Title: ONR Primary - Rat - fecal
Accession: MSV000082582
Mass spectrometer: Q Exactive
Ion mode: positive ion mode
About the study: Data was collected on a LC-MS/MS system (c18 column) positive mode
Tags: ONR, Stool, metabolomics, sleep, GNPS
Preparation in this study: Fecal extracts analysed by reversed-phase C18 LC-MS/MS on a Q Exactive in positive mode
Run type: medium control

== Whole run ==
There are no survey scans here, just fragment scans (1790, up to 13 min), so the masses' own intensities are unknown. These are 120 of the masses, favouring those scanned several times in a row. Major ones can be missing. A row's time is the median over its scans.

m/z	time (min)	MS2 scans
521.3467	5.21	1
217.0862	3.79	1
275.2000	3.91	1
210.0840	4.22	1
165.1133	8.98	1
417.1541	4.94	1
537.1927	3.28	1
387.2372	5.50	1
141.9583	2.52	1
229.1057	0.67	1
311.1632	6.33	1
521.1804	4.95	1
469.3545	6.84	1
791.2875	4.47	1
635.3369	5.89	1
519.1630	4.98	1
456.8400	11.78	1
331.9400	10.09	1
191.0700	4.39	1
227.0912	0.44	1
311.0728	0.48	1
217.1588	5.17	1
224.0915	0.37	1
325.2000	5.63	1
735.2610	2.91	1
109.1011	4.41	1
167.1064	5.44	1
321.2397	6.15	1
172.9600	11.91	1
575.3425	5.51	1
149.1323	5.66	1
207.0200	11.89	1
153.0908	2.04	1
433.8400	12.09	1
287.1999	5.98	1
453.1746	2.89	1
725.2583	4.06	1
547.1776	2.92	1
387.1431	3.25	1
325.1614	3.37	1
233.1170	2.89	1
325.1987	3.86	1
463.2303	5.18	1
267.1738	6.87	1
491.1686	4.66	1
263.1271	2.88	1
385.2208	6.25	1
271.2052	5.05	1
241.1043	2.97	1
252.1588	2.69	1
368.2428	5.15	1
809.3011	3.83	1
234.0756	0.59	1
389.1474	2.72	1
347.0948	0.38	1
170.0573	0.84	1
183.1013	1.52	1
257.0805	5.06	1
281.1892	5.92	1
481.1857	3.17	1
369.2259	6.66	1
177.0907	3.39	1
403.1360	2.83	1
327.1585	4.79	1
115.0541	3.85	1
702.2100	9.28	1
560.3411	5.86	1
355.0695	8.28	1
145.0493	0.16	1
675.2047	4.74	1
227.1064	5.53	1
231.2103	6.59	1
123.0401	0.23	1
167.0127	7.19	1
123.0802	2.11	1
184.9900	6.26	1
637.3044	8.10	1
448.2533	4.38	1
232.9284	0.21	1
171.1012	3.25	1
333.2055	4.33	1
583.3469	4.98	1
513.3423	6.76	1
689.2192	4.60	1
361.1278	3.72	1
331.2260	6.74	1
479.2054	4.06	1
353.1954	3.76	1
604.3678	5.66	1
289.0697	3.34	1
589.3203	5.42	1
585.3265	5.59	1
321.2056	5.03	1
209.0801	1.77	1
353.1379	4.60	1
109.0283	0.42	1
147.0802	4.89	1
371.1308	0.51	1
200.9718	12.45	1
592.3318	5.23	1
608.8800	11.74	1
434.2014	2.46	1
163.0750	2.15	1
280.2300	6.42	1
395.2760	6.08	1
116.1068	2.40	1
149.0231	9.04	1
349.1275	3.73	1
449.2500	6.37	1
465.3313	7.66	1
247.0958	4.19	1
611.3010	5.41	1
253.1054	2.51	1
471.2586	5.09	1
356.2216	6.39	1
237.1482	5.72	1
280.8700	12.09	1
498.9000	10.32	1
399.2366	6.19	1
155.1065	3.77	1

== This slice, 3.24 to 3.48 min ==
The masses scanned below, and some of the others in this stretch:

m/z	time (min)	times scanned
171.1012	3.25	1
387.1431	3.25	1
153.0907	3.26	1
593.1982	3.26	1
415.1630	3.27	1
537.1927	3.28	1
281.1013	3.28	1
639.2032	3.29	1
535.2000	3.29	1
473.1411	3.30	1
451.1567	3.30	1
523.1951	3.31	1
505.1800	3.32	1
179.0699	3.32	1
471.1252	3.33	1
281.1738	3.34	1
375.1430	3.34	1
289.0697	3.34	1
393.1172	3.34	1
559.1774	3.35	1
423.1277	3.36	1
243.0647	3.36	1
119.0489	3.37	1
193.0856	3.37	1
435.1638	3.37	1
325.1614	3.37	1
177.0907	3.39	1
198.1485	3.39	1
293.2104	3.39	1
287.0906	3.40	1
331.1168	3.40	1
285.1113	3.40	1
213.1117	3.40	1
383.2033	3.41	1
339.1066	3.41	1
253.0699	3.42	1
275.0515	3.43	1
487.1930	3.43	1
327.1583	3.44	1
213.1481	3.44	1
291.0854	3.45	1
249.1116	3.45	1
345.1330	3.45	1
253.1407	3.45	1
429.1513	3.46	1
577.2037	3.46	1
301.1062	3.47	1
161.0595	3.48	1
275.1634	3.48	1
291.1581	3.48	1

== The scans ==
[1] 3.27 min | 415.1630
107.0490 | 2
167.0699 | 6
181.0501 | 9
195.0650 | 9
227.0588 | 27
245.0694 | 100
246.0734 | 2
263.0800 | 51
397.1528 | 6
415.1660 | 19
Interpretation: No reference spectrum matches. Formula: undetermined.

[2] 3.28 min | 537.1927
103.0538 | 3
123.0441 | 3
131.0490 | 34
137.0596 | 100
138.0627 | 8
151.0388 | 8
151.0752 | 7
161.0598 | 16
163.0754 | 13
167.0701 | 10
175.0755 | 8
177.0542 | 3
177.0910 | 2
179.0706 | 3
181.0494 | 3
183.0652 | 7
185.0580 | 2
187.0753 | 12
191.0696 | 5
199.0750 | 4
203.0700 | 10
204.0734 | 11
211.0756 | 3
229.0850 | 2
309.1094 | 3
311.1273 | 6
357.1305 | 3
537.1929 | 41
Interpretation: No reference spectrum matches. Formula candidates: C21H33N2O14+ 0.57. If right, neutral C21H32N2O14, [M+H]+. Under C21H33N2O14+: fragments: 311.1273 C19H19O4+, 203.0700 C12H11O3+, 191.0696 C11H11O3+, 187.0753 C12H11O2+, 183.0652 C9H11O4+, 175.0755 C11H11O2+, 167.0701 C9H11O3+, 163.0754 C10H11O2+, 161.0598 C10H9O2+, 151.0752 C9H11O2+, 151.0388 C8H7O3+, 137.0596 C8H9O2+, 131.0490 C9H7O+.

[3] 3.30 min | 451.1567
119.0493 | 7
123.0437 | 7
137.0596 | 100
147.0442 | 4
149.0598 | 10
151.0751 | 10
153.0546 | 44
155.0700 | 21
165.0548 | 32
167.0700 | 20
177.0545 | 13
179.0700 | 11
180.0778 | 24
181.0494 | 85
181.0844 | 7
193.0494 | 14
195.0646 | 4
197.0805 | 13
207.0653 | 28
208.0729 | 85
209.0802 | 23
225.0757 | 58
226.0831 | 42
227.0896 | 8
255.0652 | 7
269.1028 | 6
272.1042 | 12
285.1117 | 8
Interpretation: Composition C22H27O10+; not identified further. Class: Organooxygen compounds.
Peak assignments: 119.0493 C8H7O+ | 123.0437 C7H7O2+ | 137.0596 C8H9O2+ | 147.0442 C9H7O2+ | 149.0598 C9H9O2+ | 151.0751 C9H11O2+ | 153.0546 C8H9O3+ | 155.0700 C8H11O3+ | 165.0548 C9H9O3+ | 167.0700 C9H11O3+ | 177.0545 C10H9O3+ | 179.0700 C10H11O3+ | 180.0778 C10H12O3+• | 181.0494 C9H9O4+ | 193.0494 C10H9O4+ | 195.0646 C10H11O4+ | 197.0805 C10H13O4+ | 207.0653 C11H11O4+ | 208.0729 C11H12O4+• | 209.0802 C11H13O4+ | 225.0757 C11H13O5+ | 226.0831 C11H14O5+• | 255.0652 C15H11O4+ | 269.1028 C13H17O6+ | 272.1042 C16H16O4+• | 285.1117 C17H17O4+

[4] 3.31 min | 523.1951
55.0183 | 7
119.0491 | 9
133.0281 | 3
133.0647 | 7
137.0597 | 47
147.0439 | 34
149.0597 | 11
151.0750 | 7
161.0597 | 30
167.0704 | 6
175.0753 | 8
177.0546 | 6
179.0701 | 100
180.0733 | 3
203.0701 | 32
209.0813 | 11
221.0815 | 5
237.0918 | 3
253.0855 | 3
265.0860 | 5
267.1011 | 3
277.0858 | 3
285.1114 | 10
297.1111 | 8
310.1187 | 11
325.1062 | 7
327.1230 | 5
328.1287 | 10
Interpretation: Composition C29H31O9+; not identified further.
Peak assignments: 55.0183 C3H3O+ | 119.0491 C8H7O+ | 133.0647 C9H9O+ | 137.0597 C8H9O2+ | 147.0439 C9H7O2+ | 149.0597 C9H9O2+ | 151.0750 C9H11O2+ | 161.0597 C10H9O2+ | 167.0704 C9H11O3+ | 175.0753 C11H11O2+ | 177.0546 C10H9O3+ | 179.0701 C10H11O3+ | 203.0701 C12H11O3+ | 209.0813 C11H13O4+ | 221.0815 C12H13O4+ | 265.0860 C17H13O3+ | 285.1114 C17H17O4+ | 297.1111 C18H17O4+ | 310.1187 C19H18O4+• | 325.1062 C19H17O5+ | 327.1230 C19H19O5+

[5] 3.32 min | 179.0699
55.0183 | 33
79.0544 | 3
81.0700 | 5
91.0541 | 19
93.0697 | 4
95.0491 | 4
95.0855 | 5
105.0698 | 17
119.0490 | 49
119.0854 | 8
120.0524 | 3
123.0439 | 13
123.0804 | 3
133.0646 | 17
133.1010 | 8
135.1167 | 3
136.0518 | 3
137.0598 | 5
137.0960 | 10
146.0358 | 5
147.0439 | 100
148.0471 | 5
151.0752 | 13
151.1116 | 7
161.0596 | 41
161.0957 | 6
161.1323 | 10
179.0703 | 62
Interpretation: Putatively Coniferyl aldehyde (C10H10O3, [M+H]+): COc1cc(C=CC=O)ccc1O.
Peak assignments: 55.0183 C3H3O+ | 79.0544 C6H7+ | 91.0541 C7H7+ benzyl/tropylium | 93.0697 C7H9+ loss of C3H2O3 | 95.0491 C6H7O+ loss of C4H4O2 | 95.0855 C7H11+ loss of C3O3 | 105.0698 C8H9+ loss of C2H2O3 | 119.0490 C8H7O+ loss of C2H4O2 | 123.0439 C7H7O2+ (*c1ccc(O)c(OC)c1) | 123.0804 C8H11O+ loss of C2O2 | 133.0646 C9H9O+ loss of CH2O2 | 137.0598 C8H9O2+ loss of C2H2O | 147.0439 C9H7O2+ coumaroyl acylium | 151.0752 C9H11O2+ loss of CO | 161.0596 C10H9O2+ loss of H2O | 179.0703 C10H11O3+ precursor

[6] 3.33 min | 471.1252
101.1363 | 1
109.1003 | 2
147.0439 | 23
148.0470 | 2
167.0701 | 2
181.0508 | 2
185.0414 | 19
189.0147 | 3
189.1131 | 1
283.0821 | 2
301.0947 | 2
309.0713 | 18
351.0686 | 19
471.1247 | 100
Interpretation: Ion C22H24NaO10+, likely [M+Na]+ of C22H24O10; structure open. Class: Flavonoids.
Peak assignments: 109.1003 C8H13+ | 147.0439 C9H7O2+ | 167.0701 C9H11O3+ | 185.0414 C6H10NaO5+ | 283.0821 C13H15O7+ | 351.0686 C14H16NaO9+ | 471.1247 C22H24NaO10+ precursor

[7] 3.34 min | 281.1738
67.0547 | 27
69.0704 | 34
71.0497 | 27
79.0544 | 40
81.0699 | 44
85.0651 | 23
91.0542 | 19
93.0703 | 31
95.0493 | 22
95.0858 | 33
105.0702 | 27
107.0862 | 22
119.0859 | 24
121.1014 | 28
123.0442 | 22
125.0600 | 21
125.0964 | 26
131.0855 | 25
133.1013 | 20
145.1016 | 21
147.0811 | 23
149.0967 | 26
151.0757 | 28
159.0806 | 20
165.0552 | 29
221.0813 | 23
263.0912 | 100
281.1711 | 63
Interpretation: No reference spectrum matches. Formula: undetermined. Fragments with one fitting formula: 151.0757 C9H11O2+, 145.1016 C11H13+, 133.1013 C10H13+, 131.0855 C10H11+, 125.0964 C8H13O+, 125.0600 C7H9O2+, 123.0442 C7H7O2+, 121.1014 C9H13+, 119.0859 C9H11+, 105.0702 C8H9+, 95.0858 C7H11+, 95.0493 C6H7O+, 93.0703 C7H9+, 91.0542 C7H7+, 85.0651 C5H9O+, 81.0699 C6H9+, 79.0544 C6H7+, 71.0497 C4H7O+, 69.0704 C5H9+, 67.0547 C5H7+. Possible markers: 91.0542 (benzyl or tropylium).

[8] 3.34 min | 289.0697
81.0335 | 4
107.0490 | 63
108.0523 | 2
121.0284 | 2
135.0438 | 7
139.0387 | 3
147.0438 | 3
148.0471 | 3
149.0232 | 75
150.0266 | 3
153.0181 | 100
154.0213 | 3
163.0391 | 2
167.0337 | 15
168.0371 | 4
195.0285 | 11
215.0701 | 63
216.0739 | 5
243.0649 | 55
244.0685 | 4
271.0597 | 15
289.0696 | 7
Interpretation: Dihydrokaempferol, C15H12O6, [M+H]+, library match (level 2). SMILES O=C1c2c(O)cc(O)cc2OC(c2ccc(O)cc2)C1O.
Peak assignments: 107.0490 C7H7O+ | 121.0284 C7H5O2+ | 135.0438 C8H7O2+ | 139.0387 C7H7O3+ | 147.0438 C9H7O2+ | 149.0232 C8H5O3+ | 153.0181 C7H5O4+ | 163.0391 C9H7O3+ | 167.0337 C8H7O4+ | 195.0285 C9H7O5+ (*C1Oc2cc(O)cc(O)c2C(=O)C1O) | 215.0701 C13H11O3+ loss of C2H2O3 | 243.0649 C14H11O4+ loss of CH2O2 | 271.0597 C15H11O5+ loss of H2O | 289.0696 C15H13O6+ precursor

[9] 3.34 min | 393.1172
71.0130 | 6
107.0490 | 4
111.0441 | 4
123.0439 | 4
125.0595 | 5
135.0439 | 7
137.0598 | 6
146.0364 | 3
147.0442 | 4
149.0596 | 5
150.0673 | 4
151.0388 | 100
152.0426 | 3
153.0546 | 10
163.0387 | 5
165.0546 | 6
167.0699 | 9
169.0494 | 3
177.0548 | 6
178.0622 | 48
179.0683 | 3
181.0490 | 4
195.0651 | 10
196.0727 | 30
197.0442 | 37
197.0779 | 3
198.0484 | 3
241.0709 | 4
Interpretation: Ion C19H21O9+, likely [M+H]+ of C19H20O9; structure open.
Peak assignments: 71.0130 C3H3O2+ | 107.0490 C7H7O+ | 123.0439 C7H7O2+ | 125.0595 C7H9O2+ | 135.0439 C8H7O2+ | 137.0598 C8H9O2+ | 149.0596 C9H9O2+ | 151.0388 C8H7O3+ | 153.0546 C8H9O3+ | 163.0387 C9H7O3+ | 165.0546 C9H9O3+ | 167.0699 C9H11O3+ | 177.0548 C10H9O3+ | 178.0622 C10H10O3+• | 195.0651 C10H11O4+ | 196.0727 C10H12O4+• | 197.0442 C9H9O5+
Candidates for C19H20O9 [M+H]+, with the chance of each: 0.18 COc1cc(C(=O)C(CO)Oc2c(OC)cc(C(=O)O)cc2OC)ccc1O (in silico) | 0.82 something else

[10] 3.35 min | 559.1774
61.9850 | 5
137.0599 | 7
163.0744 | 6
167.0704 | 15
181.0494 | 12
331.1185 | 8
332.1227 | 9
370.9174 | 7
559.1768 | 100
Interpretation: Ion formula probably C26H32NaO12+.
Peak assignments: 137.0599 C8H9O2+ | 163.0744 C10H11O2+ | 167.0704 C9H11O3+ | 181.0494 C9H9O4+ | 331.1185 C18H19O6+ | 332.1227 C16H21NaO6+• | 559.1768 C26H32NaO12+ precursor

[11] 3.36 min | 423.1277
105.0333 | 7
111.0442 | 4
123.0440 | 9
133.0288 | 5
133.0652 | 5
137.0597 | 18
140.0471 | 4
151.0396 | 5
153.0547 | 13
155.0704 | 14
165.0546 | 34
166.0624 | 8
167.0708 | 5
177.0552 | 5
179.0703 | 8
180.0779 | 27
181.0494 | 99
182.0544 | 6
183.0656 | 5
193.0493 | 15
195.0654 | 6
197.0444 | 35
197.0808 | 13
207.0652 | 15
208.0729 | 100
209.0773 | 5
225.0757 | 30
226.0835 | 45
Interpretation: Ion C20H23O10+, likely [M+H]+ of C20H22O10; structure open.
Peak assignments: 105.0333 C7H5O+ | 111.0442 C6H7O2+ | 123.0440 C7H7O2+ | 133.0288 C8H5O2+ | 133.0652 C9H9O+ | 137.0597 C8H9O2+ | 151.0396 C8H7O3+ | 153.0547 C8H9O3+ | 155.0704 C8H11O3+ | 165.0546 C9H9O3+ | 167.0708 C9H11O3+ | 177.0552 C10H9O3+ | 179.0703 C10H11O3+ | 180.0779 C10H12O3+• | 181.0494 C9H9O4+ | 183.0656 C9H11O4+ | 193.0493 C10H9O4+ | 195.0654 C10H11O4+ | 197.0444 C9H9O5+ | 197.0808 C10H13O4+ | 207.0652 C11H11O4+ | 208.0729 C11H12O4+• | 225.0757 C11H13O5+ | 226.0835 C11H14O5+•
Candidates for C20H22O10 [M+H]+, with the chance of each: 0.47 COc1cc(C(=O)C(CO)Oc2c(OC)cc(C(=O)O)cc2OC)cc(OC)c1O | 0.53 something else

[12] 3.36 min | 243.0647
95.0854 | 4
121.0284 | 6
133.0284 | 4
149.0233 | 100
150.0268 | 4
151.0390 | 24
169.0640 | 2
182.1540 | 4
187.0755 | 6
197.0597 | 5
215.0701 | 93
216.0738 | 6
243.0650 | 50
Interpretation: Composition C14H11O4+; not identified further.
Peak assignments: 121.0284 C7H5O2+ | 133.0284 C8H5O2+ | 149.0233 C8H5O3+ loss of C6H6O | 151.0390 C8H7O3+ loss of C6H4O | 187.0755 C12H11O2+ loss of C2O2 | 197.0597 C13H9O2+ loss of CH2O2 | 215.0701 C13H11O3+ loss of CO | 243.0650 C14H11O4+ precursor

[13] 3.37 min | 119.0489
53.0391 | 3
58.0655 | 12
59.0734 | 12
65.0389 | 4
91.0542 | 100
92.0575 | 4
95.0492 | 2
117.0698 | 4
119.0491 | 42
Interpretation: Composition C8H7O+; not identified further. May be an in-source fragment.
Peak assignments: 65.0389 C5H5+ loss of C3H2O | 91.0542 C7H7+ loss of CO | 119.0491 C8H7O+ precursor

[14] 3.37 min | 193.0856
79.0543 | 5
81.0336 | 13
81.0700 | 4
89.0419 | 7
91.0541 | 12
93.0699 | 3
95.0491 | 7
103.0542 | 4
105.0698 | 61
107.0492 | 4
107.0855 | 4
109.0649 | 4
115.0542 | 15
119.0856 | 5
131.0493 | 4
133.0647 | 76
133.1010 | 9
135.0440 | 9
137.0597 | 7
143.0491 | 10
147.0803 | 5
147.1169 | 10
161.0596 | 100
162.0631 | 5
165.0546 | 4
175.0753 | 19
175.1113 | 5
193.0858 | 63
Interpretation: Composition C11H13O3+; not identified further.
Peak assignments: 79.0543 C6H7+ | 81.0336 C5H5O+ | 81.0700 C6H9+ | 91.0541 C7H7+ | 95.0491 C6H7O+ loss of C5H6O2 | 105.0698 C8H9+ loss of C3H4O3 | 115.0542 C9H7+ loss of C2H6O3 | 119.0856 C9H11+ loss of C2H2O3 | 133.0647 C9H9O+ loss of C2H4O2 | 135.0440 C8H7O2+ loss of C3H6O | 137.0597 C8H9O2+ loss of C3H4O | 143.0491 C10H7O+ | 147.0803 C10H11O+ loss of CH2O2 | 161.0596 C10H9O2+ loss of CH4O | 165.0546 C9H9O3+ loss of C2H4 | 175.0753 C11H11O2+ loss of H2O | 193.0858 C11H13O3+ precursor

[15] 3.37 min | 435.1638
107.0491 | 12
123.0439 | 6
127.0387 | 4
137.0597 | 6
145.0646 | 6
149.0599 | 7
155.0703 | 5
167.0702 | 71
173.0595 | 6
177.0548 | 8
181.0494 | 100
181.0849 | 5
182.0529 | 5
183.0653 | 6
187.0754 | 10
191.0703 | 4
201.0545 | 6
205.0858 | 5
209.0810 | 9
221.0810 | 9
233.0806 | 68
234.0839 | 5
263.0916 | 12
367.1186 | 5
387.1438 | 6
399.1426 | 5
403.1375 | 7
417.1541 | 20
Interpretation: Ion C22H27O9+, likely [M+H]+ of C22H26O9; structure open. Class: Furanoid lignans.
Peak assignments: 107.0491 C7H7O+ | 123.0439 C7H7O2+ | 127.0387 C6H7O3+ | 137.0597 C8H9O2+ | 145.0646 C10H9O+ | 149.0599 C9H9O2+ | 155.0703 C8H11O3+ | 167.0702 C9H11O3+ | 173.0595 C11H9O2+ | 177.0548 C10H9O3+ | 181.0494 C9H9O4+ | 181.0849 C10H13O3+ | 183.0653 C9H11O4+ | 187.0754 C12H11O2+ | 191.0703 C11H11O3+ | 201.0545 C12H9O3+ | 205.0858 C12H13O3+ | 209.0810 C11H13O4+ | 221.0810 C12H13O4+ | 233.0806 C13H13O4+ | 263.0916 C14H15O5+ | 367.1186 C21H19O6+ | 387.1438 C21H23O7+ loss of CH4O2 | 399.1426 C22H23O7+ loss of 2 H2O | 403.1375 C21H23O8+ loss of CH4O | 417.1541 C22H25O8+ loss of H2O
Candidates for C22H26O9 [M+H]+, with the chance of each: 0.45 Ciwujiatone, COc1cc(C(=O)C2COC(c3cc(OC)c(O)c(OC)c3)C2CO)cc(OC)c1O | 0.03 COc1cc(C2OCC3C2COC3(O)c2cc(OC)c(O)c(OC)c2)cc(OC)c1O (in silico) | 0.52 something else

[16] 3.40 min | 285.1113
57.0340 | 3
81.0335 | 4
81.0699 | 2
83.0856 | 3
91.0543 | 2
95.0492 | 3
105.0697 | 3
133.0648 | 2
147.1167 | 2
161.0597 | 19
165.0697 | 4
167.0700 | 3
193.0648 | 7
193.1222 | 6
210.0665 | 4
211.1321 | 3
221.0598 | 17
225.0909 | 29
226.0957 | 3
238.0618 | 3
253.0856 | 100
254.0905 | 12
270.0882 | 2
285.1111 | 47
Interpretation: Composition C17H17O4+; not identified further.
Peak assignments: 81.0335 C5H5O+ | 161.0597 C10H9O2+ | 165.0697 C13H9+ | 193.0648 C14H9O+ loss of C3H8O3 | 221.0598 C15H9O2+ | 225.0909 C15H13O2+ loss of C2H4O2 | 253.0856 C16H13O3+ loss of CH4O | 285.1111 C17H17O4+ precursor

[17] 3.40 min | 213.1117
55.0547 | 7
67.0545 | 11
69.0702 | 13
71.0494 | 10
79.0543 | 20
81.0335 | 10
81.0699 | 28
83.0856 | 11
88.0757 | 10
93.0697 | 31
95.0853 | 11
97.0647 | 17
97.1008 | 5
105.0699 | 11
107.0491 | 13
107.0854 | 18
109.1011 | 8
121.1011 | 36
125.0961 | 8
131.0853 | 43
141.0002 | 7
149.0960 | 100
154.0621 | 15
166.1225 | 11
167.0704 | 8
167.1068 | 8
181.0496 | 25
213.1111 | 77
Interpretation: Ion C11H17O4+, likely [M+H]+ of C11H16O4; structure open.
Peak assignments: 55.0547 C4H7+ | 67.0545 C5H7+ | 69.0702 C5H9+ | 71.0494 C4H7O+ | 79.0543 C6H7+ | 81.0335 C5H5O+ | 81.0699 C6H9+ | 83.0856 C6H11+ | 93.0697 C7H9+ | 95.0853 C7H11+ | 97.0647 C6H9O+ | 97.1008 C7H13+ | 105.0699 C8H9+ | 107.0491 C7H7O+ | 107.0854 C8H11+ | 109.1011 C8H13+ | 121.1011 C9H13+ loss of C2H4O4 | 125.0961 C8H13O+ loss of C3H4O3 | 131.0853 C10H11+ | 149.0960 C10H13O+ loss of CH2O2 + H2O | 154.0621 C8H10O3+• | 167.0704 C9H11O3+ loss of C2H6O | 167.1068 C10H15O2+ loss of CH2O2 | 213.1111 C11H17O4+ precursor

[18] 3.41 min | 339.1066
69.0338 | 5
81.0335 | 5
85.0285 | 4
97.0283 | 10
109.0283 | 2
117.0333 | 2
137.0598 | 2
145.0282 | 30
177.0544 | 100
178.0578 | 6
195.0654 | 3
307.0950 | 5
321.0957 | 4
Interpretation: Composition C16H19O8+; not identified further.
Peak assignments: 69.0338 C4H5O+ | 81.0335 C5H5O+ | 97.0283 C5H5O2+ | 145.0282 C9H5O2+ | 177.0544 C10H9O3+ | 321.0957 C16H17O7+ loss of H2O

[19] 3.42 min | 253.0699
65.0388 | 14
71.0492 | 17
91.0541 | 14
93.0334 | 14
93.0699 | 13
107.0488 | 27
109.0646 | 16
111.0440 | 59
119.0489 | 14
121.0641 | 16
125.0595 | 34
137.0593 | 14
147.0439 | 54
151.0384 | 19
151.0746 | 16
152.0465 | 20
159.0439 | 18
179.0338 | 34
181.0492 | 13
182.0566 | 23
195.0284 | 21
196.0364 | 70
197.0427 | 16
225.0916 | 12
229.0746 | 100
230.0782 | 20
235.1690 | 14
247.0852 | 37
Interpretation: Ion formula probably C12H13O6+.
Peak assignments: 65.0388 C5H5+ | 71.0492 C4H7O+ | 91.0541 C7H7+ | 93.0334 C6H5O+ | 93.0699 C7H9+ | 107.0488 C7H7O+ | 109.0646 C7H9O+ | 111.0440 C6H7O2+ | 119.0489 C8H7O+ | 121.0641 C8H9O+ | 125.0595 C7H9O2+ | 137.0593 C8H9O2+ | 147.0439 C9H7O2+ | 151.0384 C8H7O3+ | 151.0746 C9H11O2+ | 152.0465 C8H8O3+• | 159.0439 C10H7O2+ loss of C2H6O4 | 179.0338 C9H7O4+ loss of C3H6O2 | 181.0492 C9H9O4+ loss of C3H4O2 | 182.0566 C9H10O4+• | 195.0284 C9H7O5+ loss of C3H6O | 196.0364 C9H8O5+•

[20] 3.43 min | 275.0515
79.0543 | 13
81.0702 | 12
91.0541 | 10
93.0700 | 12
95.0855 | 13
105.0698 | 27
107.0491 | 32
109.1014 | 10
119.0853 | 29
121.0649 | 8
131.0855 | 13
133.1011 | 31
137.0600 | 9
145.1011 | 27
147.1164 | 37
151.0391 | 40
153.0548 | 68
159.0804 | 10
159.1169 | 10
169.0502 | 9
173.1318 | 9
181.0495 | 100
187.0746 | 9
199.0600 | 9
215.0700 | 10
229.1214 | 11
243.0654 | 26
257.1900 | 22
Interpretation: Ion formula probably C12H12NaO6+. Another ion of the same compound would help confirm this.
Peak assignments: 79.0543 C6H7+ | 81.0702 C6H9+ | 91.0541 C7H7+ | 93.0700 C7H9+ | 105.0698 C8H9+ | 107.0491 C7H7O+ | 119.0853 C9H11+ | 121.0649 C8H9O+ | 137.0600 C8H9O2+ | 151.0391 C8H7O3+ | 153.0548 C8H9O3+ | 169.0502 C8H9O4+ | 181.0495 C9H9O4+ loss of C3H3NaO2 | 199.0600 C9H11O5+ loss of C3HNaO

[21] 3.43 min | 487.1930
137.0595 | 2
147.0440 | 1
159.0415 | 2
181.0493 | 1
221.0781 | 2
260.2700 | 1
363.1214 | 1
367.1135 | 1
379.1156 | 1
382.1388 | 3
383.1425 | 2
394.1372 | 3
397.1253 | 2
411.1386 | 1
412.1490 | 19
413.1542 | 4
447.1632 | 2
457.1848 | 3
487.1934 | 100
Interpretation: Ion C24H32NaO9+, likely [M+Na]+ of C24H32O9; structure open. Class: 2-arylbenzofuran flavonoids.
Peak assignments: 137.0595 C8H9O2+ | 159.0415 C8H8NaO2+ | 221.0781 C10H14NaO4+ | 382.1388 C20H23NaO6+• | 397.1253 C20H22NaO7+ loss of C4H10O2 | 412.1490 C21H25NaO7+• | 457.1848 C23H30NaO8+ loss of CH2O | 487.1934 C24H32NaO9+ precursor
Candidates for C24H32O9 [M+Na]+, with the chance of each: 0.49 COc1cc(C2Oc3c(OC)cc(CCCO)cc3C2CO)cc(OC)c1OC(CO)CO | 0.06 COc1cc(CC=Cc2cc(OC)c(OCC(O)CO)c(OC)c2)ccc1OCC(O)CO | 0.04 COc1cc(C2Oc3c(OC)cc(CCCO)cc3C2CO)cc(CO)c1OC(CO)CO | 0.41 something else

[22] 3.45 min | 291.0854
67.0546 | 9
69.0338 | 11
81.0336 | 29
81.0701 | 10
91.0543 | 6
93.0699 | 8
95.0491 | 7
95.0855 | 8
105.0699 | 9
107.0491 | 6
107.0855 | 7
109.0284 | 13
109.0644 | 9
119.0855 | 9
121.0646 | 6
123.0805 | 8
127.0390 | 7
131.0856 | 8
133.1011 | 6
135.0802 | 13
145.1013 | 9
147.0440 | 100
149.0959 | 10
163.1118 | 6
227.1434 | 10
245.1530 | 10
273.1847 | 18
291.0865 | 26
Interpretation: Composition C15H15O6+; not identified further.
Peak assignments: 67.0546 C5H7+ | 69.0338 C4H5O+ | 81.0336 C5H5O+ | 81.0701 C6H9+ | 91.0543 C7H7+ | 93.0699 C7H9+ | 95.0491 C6H7O+ | 95.0855 C7H11+ | 105.0699 C8H9+ | 107.0491 C7H7O+ | 107.0855 C8H11+ | 109.0284 C6H5O2+ | 109.0644 C7H9O+ | 119.0855 C9H11+ | 121.0646 C8H9O+ | 123.0805 C8H11O+ | 127.0390 C6H7O3+ | 131.0856 C10H11+ | 135.0802 C9H11O+ | 145.1013 C11H13+ | 147.0440 C9H7O2+ | 291.0865 C15H15O6+ precursor

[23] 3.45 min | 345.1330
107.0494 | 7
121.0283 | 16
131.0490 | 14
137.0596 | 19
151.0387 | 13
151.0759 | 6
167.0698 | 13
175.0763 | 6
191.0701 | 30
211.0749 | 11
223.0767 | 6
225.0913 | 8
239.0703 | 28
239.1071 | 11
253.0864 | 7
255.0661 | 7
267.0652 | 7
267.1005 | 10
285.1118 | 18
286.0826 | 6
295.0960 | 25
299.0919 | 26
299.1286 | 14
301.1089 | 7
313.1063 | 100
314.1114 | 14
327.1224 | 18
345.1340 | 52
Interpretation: Ion C19H21O6+, likely [M+H]+ of C19H20O6; structure open.
Peak assignments: 107.0494 C7H7O+ | 121.0283 C7H5O2+ | 131.0490 C9H7O+ | 137.0596 C8H9O2+ | 151.0387 C8H7O3+ | 151.0759 C9H11O2+ | 167.0698 C9H11O3+ | 175.0763 C11H11O2+ | 191.0701 C11H11O3+ | 211.0749 C14H11O2+ | 225.0913 C15H13O2+ | 239.0703 C15H11O3+ | 239.1071 C16H15O2+ | 253.0864 C16H13O3+ loss of C3H8O3 | 255.0661 C15H11O4+ loss of C4H10O2 | 267.0652 C16H11O4+ | 267.1005 C17H15O3+ loss of C2H6O3 | 285.1118 C17H17O4+ loss of C2H4O2 | 295.0960 C18H15O4+ | 299.0919 C17H15O5+ loss of C2H6O | 299.1286 C18H19O4+ loss of CH2O2 | 313.1063 C18H17O5+ loss of CH4O | 327.1224 C19H19O5+ loss of H2O | 345.1340 C19H21O6+ precursor

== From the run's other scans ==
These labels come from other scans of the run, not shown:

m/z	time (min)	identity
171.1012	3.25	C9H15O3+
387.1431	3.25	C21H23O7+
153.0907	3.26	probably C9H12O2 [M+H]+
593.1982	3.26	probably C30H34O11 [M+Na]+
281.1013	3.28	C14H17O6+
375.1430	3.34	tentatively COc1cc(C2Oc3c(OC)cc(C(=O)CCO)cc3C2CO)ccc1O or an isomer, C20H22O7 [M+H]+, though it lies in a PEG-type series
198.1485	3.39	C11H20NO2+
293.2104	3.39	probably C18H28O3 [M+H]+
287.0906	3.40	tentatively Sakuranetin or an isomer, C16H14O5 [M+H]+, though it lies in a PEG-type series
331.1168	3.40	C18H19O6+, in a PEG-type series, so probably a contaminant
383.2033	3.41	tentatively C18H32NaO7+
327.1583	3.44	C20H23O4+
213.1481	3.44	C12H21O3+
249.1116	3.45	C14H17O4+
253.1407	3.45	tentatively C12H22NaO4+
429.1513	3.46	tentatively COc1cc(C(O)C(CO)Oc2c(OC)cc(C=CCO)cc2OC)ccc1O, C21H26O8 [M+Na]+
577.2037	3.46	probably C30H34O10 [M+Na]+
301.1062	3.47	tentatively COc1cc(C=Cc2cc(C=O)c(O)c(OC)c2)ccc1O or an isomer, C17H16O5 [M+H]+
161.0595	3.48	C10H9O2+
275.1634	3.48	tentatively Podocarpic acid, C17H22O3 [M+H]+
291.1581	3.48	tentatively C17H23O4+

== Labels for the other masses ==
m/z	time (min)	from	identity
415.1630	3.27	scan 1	unassigned
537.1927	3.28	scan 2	unassigned
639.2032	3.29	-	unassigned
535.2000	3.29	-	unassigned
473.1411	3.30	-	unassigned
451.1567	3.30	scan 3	C22H27O10+
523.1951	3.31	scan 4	C29H31O9+
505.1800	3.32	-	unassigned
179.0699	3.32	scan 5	putatively Coniferyl aldehyde, C10H10O3 [M+H]+
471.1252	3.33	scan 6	probably C22H24O10 [M+Na]+
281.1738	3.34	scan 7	unassigned
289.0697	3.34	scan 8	putatively Dihydrokaempferol, C15H12O6 [M+H]+
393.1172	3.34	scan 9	probably C19H20O9 [M+H]+
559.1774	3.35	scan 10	tentatively C26H32NaO12+
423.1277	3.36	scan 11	probably C20H22O10 [M+H]+
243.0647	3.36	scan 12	C14H11O4+, in a PEG-type series, so probably a contaminant
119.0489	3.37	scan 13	C8H7O+
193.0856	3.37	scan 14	C11H13O3+
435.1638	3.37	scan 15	probably C22H26O9 [M+H]+
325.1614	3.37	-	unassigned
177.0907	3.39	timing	probably [M+H-2H2O]+ of the molecule that gives 213.1117 (C11H16O4)
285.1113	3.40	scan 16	C17H17O4+
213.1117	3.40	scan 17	probably C11H16O4 [M+H]+
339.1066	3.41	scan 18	C16H19O8+
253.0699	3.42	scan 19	tentatively C12H13O6+
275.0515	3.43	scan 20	tentatively C12H12NaO6+
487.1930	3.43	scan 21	probably C24H32O9 [M+Na]+
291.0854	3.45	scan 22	C15H15O6+
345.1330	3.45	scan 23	probably C19H20O6 [M+H]+

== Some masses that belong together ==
- At 3.40 min, 2 masses probably come from one molecule, C11H16O4: 213.1117 [M+H]+ and 177.0907 [M+H-2H2O]+.